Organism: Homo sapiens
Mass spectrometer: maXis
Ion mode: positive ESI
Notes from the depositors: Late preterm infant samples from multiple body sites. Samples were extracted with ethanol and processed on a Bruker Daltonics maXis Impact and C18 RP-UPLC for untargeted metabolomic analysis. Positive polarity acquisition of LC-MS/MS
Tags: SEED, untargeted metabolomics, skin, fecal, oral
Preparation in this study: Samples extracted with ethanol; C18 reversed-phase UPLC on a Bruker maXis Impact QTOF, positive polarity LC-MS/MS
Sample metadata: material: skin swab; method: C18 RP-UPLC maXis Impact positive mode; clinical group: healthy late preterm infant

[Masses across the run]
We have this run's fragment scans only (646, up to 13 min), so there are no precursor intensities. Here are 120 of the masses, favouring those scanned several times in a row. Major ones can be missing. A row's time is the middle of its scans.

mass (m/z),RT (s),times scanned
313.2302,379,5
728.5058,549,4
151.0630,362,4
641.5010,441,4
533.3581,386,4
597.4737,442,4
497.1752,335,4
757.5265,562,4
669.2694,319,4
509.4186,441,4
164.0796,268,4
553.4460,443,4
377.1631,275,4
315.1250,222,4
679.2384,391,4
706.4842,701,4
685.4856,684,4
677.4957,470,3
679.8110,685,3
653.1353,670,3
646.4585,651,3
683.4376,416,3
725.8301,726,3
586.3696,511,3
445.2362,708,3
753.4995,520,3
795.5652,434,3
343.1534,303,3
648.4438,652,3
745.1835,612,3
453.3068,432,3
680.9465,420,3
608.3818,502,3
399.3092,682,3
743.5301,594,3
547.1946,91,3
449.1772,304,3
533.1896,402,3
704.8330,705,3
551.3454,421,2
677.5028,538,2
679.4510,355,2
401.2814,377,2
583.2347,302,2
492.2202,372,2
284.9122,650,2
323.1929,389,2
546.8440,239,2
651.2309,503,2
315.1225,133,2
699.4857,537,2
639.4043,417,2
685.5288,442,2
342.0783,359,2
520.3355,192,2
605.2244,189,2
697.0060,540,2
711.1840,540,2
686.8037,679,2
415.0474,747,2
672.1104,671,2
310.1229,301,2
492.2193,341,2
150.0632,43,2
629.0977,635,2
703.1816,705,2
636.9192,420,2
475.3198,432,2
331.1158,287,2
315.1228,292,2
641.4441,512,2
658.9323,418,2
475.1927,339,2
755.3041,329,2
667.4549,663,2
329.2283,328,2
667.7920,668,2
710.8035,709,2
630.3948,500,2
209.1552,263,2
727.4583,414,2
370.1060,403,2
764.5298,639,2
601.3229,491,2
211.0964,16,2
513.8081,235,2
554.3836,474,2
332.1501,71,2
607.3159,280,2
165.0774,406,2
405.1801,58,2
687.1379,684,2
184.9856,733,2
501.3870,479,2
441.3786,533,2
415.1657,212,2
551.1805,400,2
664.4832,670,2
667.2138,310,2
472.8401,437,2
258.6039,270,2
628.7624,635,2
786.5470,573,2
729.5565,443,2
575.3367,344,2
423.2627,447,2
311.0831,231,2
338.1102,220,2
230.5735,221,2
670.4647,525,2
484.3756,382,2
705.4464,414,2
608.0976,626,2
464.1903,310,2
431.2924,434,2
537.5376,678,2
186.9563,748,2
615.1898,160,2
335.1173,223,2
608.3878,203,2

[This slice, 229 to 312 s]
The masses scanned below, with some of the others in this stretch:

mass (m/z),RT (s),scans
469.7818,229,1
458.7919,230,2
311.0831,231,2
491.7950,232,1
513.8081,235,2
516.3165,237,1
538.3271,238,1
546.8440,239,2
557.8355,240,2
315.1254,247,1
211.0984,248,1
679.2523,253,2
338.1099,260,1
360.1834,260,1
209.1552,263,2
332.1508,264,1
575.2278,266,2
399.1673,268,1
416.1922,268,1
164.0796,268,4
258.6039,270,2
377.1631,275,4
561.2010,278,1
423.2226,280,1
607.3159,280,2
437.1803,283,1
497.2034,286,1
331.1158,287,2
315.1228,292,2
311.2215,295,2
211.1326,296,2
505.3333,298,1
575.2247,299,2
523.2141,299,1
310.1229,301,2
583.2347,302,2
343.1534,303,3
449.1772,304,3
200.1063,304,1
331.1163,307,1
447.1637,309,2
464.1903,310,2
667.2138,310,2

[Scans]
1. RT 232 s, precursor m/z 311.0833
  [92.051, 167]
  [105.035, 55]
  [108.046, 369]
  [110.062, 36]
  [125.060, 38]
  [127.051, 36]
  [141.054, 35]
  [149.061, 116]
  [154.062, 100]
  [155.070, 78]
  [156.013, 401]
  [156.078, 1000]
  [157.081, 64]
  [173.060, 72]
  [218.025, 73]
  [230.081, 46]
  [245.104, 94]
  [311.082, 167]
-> [M+H]+ of C12H14N4O4S, probably Sulfadimethoxine, COc1cc(NS(=O)(=O)c2ccc(N)cc2)nc(OC)n1.
Structure candidates for C12H14N4O4S [M+H]+, most likely first:
0.78 Sulfadimethoxine, COc1cc(NS(=O)(=O)c2ccc(N)cc2)nc(OC)n1
0.09 sulphamoprine, COc1cc(OC)nc(NS(=O)(=O)c2ccc(N)cc2)n1
0.05 Sulfadoxine, COc1ncnc(NS(=O)(=O)c2ccc(N)cc2)c1OC
0.08 not listed
Peaks:
311.082 = C12H15N4O4S+ precursor
245.104 = C12H13N4O2+
156.078 = C6H10N3O2+ (piece *Nc1cc(OC)nc(OC)n1)
156.013 = C6H6NO2S+ (piece *S(=O)(=O)c1ccc(N)cc1)
155.070 = C8H11O3+
154.062 = C6H8N3O2+ (piece *Nc1cc(OC)nc(OC)n1)
149.061 = C9H9O2+
108.046 = C6H6NO+
105.035 = C7H5O+
92.051 = C6H6N+ (piece *c1ccc(N)cc1)

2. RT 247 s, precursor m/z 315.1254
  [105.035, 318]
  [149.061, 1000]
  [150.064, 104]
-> Likely Diethylene glycol dibenzoate, O=C(OCCOCCOC(=O)c1ccccc1)c1ccccc1 or a close isomer (C18H18O5, [M+H]+).
Structure candidates for C18H18O5 [M+H]+, most likely first:
0.48 Diethylene glycol dibenzoate, O=C(OCCOCCOC(=O)c1ccccc1)c1ccccc1
0.52 not listed
Peaks:
149.061 = C9H9O2+
105.035 = C7H5O+

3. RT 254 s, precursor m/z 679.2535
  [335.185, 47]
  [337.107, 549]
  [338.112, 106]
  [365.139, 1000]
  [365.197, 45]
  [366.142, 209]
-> Ranked ion formulas (unconfirmed): C40H39O10+ 0.17.

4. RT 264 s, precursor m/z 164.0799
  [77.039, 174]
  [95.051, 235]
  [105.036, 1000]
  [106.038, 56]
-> Composition C10H11O2+; not identified further. What was isolated is the M+1 isotope of that ion.

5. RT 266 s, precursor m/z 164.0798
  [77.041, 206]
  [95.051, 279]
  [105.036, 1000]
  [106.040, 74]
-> Tentative composition C10H11O2+. What was isolated is the M+1 isotope of that ion.

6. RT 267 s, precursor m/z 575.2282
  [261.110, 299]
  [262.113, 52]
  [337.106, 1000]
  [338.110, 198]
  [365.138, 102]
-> Tentative composition C31H36NaO9+.

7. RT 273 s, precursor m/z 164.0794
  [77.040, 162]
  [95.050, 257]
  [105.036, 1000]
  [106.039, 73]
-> Composition C10H11O2+; not identified further. What was isolated is the M+1 isotope of that ion.

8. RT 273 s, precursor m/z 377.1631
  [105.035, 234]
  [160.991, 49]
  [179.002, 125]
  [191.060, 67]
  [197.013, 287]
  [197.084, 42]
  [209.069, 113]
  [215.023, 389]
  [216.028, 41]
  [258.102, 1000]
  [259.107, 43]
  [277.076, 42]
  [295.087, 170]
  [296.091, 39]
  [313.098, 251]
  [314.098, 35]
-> Ranked ion formulas (unconfirmed): C18H25N4O3S+ 0.11.

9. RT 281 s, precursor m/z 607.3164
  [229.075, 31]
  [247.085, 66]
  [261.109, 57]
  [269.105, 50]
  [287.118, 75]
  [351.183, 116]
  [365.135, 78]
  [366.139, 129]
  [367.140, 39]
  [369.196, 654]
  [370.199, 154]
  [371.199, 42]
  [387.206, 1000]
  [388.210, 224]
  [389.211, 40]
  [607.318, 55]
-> Tentative composition C33H43N4O7+. This scan alone may not settle the call.
Peaks:
607.318 = C33H43N4O7+ precursor
261.109 = C10H17N2O6+

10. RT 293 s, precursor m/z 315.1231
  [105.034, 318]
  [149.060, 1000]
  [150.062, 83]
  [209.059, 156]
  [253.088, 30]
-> [M+H]+ of C18H18O5; best candidate, uncertain: Diethylene glycol dibenzoate, O=C(OCCOCCOC(=O)c1ccccc1)c1ccccc1.
Structure candidates for C18H18O5 [M+H]+, most likely first:
0.55 Diethylene glycol dibenzoate, O=C(OCCOCCOC(=O)c1ccccc1)c1ccccc1
0.45 not listed
Peaks:
209.059 = C14H9O2+
149.060 = C9H9O2+
105.034 = C7H5O+

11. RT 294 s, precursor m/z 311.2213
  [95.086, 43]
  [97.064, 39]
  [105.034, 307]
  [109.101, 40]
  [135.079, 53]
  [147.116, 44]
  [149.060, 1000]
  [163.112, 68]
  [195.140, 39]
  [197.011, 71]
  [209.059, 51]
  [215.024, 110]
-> Composition C18H31O4+; not identified further. This scan alone may not settle the call.
Peaks:
163.112 = C11H15O+
149.060 = C9H9O2+
147.116 = C11H15+
135.079 = C9H11O+
105.034 = C7H5O+
95.086 = C7H11+

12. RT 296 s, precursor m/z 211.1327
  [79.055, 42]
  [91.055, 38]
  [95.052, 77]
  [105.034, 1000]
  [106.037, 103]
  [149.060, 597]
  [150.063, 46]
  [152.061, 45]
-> Likely formula C12H18O3 ([M+H]+, ion C12H19O3+).
Peaks:
149.060 = C9H9O2+
105.034 = C7H5O+
79.055 = C6H7+

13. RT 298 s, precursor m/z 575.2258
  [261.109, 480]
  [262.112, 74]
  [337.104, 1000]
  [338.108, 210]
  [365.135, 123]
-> Tentative composition C31H36NaO9+.
Peaks:
261.109 = C13H18NaO4+

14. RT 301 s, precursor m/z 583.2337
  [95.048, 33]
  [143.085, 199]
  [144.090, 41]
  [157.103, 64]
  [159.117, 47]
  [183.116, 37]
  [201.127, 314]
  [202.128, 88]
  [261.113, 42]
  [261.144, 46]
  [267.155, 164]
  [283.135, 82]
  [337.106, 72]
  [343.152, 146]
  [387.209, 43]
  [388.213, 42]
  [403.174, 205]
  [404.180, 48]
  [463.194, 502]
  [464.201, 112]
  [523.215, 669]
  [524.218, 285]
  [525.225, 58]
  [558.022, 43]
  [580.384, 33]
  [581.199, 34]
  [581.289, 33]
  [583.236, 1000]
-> Tentative composition C26H40NaO13+.
Peaks:
583.236 = C26H40NaO13+ precursor
523.215 = C24H36NaO11+
403.174 = C20H28NaO7+
343.152 = C18H24NaO5+
283.135 = C18H19O3+
267.155 = C13H24NaO4+
261.144 = C14H22NaO3+
159.117 = C12H15+
157.103 = C12H13+
143.085 = C11H11+

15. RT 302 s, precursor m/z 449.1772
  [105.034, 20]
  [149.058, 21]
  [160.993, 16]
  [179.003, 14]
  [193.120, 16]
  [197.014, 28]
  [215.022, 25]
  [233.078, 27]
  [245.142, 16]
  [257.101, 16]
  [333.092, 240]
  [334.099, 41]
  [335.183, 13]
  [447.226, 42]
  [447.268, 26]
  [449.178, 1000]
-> Tentative composition C21H30NaO9+.
Peaks:
449.178 = C21H30NaO9+ precursor
333.092 = C15H18NaO7+
233.078 = C11H14NaO4+
193.120 = C10H18NaO2+
105.034 = C7H5O+

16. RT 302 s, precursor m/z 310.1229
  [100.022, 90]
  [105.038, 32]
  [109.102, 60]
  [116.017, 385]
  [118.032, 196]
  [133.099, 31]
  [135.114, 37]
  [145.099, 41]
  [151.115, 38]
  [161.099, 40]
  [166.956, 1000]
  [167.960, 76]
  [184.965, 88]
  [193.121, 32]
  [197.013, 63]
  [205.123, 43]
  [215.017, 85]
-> Tentative composition C12H25NO4PS+.
Structure candidates for C12H24NO4PS [M+H]+, most likely first:
0.13 CCCCOP(=O)(OCCCC)SC=CC(=O)NC (in silico)
0.87 not listed
Peaks:
166.956 = C3H4O4PS+
118.032 = C4H8NOS+
116.017 = C4H6NOS+
109.102 = C8H13+
100.022 = C4H6NS+

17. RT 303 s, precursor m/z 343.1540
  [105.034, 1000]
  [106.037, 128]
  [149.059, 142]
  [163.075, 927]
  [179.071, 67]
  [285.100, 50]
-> [M+H]+ of C20H22O5; best candidate, uncertain: Di(propylene glycol) dibenzoate, CC(COCC(C)OC(=O)c1ccccc1)OC(=O)c1ccccc1.
Structure candidates for C20H22O5 [M+H]+, most likely first:
0.59 Di(propylene glycol) dibenzoate, CC(COCC(C)OC(=O)c1ccccc1)OC(=O)c1ccccc1
0.11 2-(2-benzoyloxypropoxy)propyl benzoate, CC(COC(=O)c1ccccc1)OCC(C)OC(=O)c1ccccc1
0.10 3-(3-benzoyloxypropoxy)propyl benzoate, O=C(OCCCOCCCOC(=O)c1ccccc1)c1ccccc1
0.09 2-(1-benzoyloxypropan-2-yloxy)propyl benzoate, CC(COC(=O)c1ccccc1)OC(C)COC(=O)c1ccccc1
0.11 not listed
Peaks:
179.071 = C10H11O3+
163.075 = C10H11O2+
149.059 = C9H9O2+
105.034 = C7H5O+

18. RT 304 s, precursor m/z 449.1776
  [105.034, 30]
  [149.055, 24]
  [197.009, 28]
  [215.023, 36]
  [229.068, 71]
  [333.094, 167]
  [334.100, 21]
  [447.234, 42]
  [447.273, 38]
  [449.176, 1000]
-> Tentative composition C21H30NaO9+.
Peaks:
449.176 = C21H30NaO9+ precursor
333.094 = C15H18NaO7+
197.009 = C8H5O6+
105.034 = C7H5O+

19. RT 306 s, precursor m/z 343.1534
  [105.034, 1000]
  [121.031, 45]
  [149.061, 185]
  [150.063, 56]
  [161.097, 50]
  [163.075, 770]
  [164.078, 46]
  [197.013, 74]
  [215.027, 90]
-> [M+H]+ of C20H22O5; best candidate, uncertain: Di(propylene glycol) dibenzoate, CC(COCC(C)OC(=O)c1ccccc1)OC(=O)c1ccccc1.
Structure candidates for C20H22O5 [M+H]+, most likely first:
0.59 Di(propylene glycol) dibenzoate, CC(COCC(C)OC(=O)c1ccccc1)OC(=O)c1ccccc1
0.11 2-(2-benzoyloxypropoxy)propyl benzoate, CC(COC(=O)c1ccccc1)OCC(C)OC(=O)c1ccccc1
0.10 3-(3-benzoyloxypropoxy)propyl benzoate, O=C(OCCCOCCCOC(=O)c1ccccc1)c1ccccc1
0.09 2-(1-benzoyloxypropan-2-yloxy)propyl benzoate, CC(COC(=O)c1ccccc1)OC(C)COC(=O)c1ccccc1
0.11 not listed
Peaks:
163.075 = C10H11O2+
161.097 = C11H13O+
149.061 = C9H9O2+
105.034 = C7H5O+

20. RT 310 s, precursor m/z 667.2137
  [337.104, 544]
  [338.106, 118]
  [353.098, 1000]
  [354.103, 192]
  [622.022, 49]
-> Ranked ion formulas (unconfirmed): C27H39O19+ 0.10.

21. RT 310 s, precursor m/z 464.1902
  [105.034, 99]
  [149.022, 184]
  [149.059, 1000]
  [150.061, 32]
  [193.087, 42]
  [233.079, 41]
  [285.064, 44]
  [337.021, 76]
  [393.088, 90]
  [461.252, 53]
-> Likely formula C23H26O9 ([M+NH4]+, ion C23H30NO9+).
Structure candidates, most likely first:
0.16 O=C(OCCOCCOCCOCCOCCOc1ccc([N+](=O)[O-])cc1)c1ccccc1 as [M+H]+
0.09 O=C(OCCOCCOCCOCCOC(=O)c1ccccc1C(=O)O)c1ccccc1 as [M+NH4]+ (in silico)
0.75 not listed
Peaks:
233.079 = C13H13O4+
193.087 = C11H13O3+
149.059 = C9H9O2+
149.022 = C8H5O3+
105.034 = C7H5O+

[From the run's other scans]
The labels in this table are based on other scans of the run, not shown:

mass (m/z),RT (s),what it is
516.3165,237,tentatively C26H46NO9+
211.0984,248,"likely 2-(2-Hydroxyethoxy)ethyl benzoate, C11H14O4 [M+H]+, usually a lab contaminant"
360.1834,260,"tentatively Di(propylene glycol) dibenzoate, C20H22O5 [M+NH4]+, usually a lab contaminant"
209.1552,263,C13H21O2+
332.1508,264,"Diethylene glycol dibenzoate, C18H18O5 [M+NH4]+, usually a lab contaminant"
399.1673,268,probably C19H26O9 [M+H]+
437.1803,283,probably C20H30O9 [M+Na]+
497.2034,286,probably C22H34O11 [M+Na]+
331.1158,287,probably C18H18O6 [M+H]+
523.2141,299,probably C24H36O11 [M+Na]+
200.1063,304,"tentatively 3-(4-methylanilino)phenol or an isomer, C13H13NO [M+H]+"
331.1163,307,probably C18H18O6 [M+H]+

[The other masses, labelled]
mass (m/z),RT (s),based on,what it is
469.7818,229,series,"likely an ethoxylated polymer, in a series 44.026 Da apart in neutral mass"
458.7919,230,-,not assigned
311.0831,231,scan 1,"likely Sulfadimethoxine, C12H14N4O4S [M+H]+, often an added standard"
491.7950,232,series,"likely an ethoxylated polymer, in a series 44.026 Da apart in neutral mass"
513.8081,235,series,"likely an ethoxylated polymer, in a series 44.026 Da apart in neutral mass"
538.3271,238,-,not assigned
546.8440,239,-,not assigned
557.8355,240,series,"likely an ethoxylated polymer, in a series 44.026 Da apart in neutral mass"
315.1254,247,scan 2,"likely Diethylene glycol dibenzoate or an isomer, C18H18O5 [M+H]+, usually a lab contaminant"
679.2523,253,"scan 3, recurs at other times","not assigned (perhaps background, or a peak's tail)"
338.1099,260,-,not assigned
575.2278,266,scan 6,tentatively C31H36NaO9+
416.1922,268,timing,probably [M+NH4]+ of the molecule that gives 399.1673 (C19H26O9)
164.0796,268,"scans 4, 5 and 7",perhaps an isotope peak of C10H11O2+
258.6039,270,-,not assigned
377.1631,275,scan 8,not assigned
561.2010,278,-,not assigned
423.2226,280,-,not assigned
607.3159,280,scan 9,tentatively C33H43N4O7+
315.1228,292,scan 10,"tentatively Diethylene glycol dibenzoate, C18H18O5 [M+H]+, usually a lab contaminant"
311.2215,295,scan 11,probably C18H31O4+
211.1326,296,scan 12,probably C12H18O3 [M+H]+
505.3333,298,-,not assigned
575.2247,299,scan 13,tentatively C31H36NaO9+
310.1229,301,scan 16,tentatively C12H25NO4PS+
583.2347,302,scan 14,tentatively C26H40NaO13+
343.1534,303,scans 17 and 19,"tentatively Di(propylene glycol) dibenzoate, C20H22O5 [M+H]+, usually a lab contaminant"
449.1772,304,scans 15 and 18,tentatively C21H30NaO9+
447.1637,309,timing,probably [M+H]+ of the molecule that gives 464.1903 (C23H26O9)
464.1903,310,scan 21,probably C23H26O9 [M+NH4]+
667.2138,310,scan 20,not assigned

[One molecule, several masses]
- At 268 s, 2 masses probably come from one molecule, C19H26O9: 399.1673 [M+H]+ and 416.1922 [M+NH4]+.
- At 310 s, 2 masses probably come from one molecule, C23H26O9: 464.1903 [M+NH4]+ and 447.1637 [M+H]+.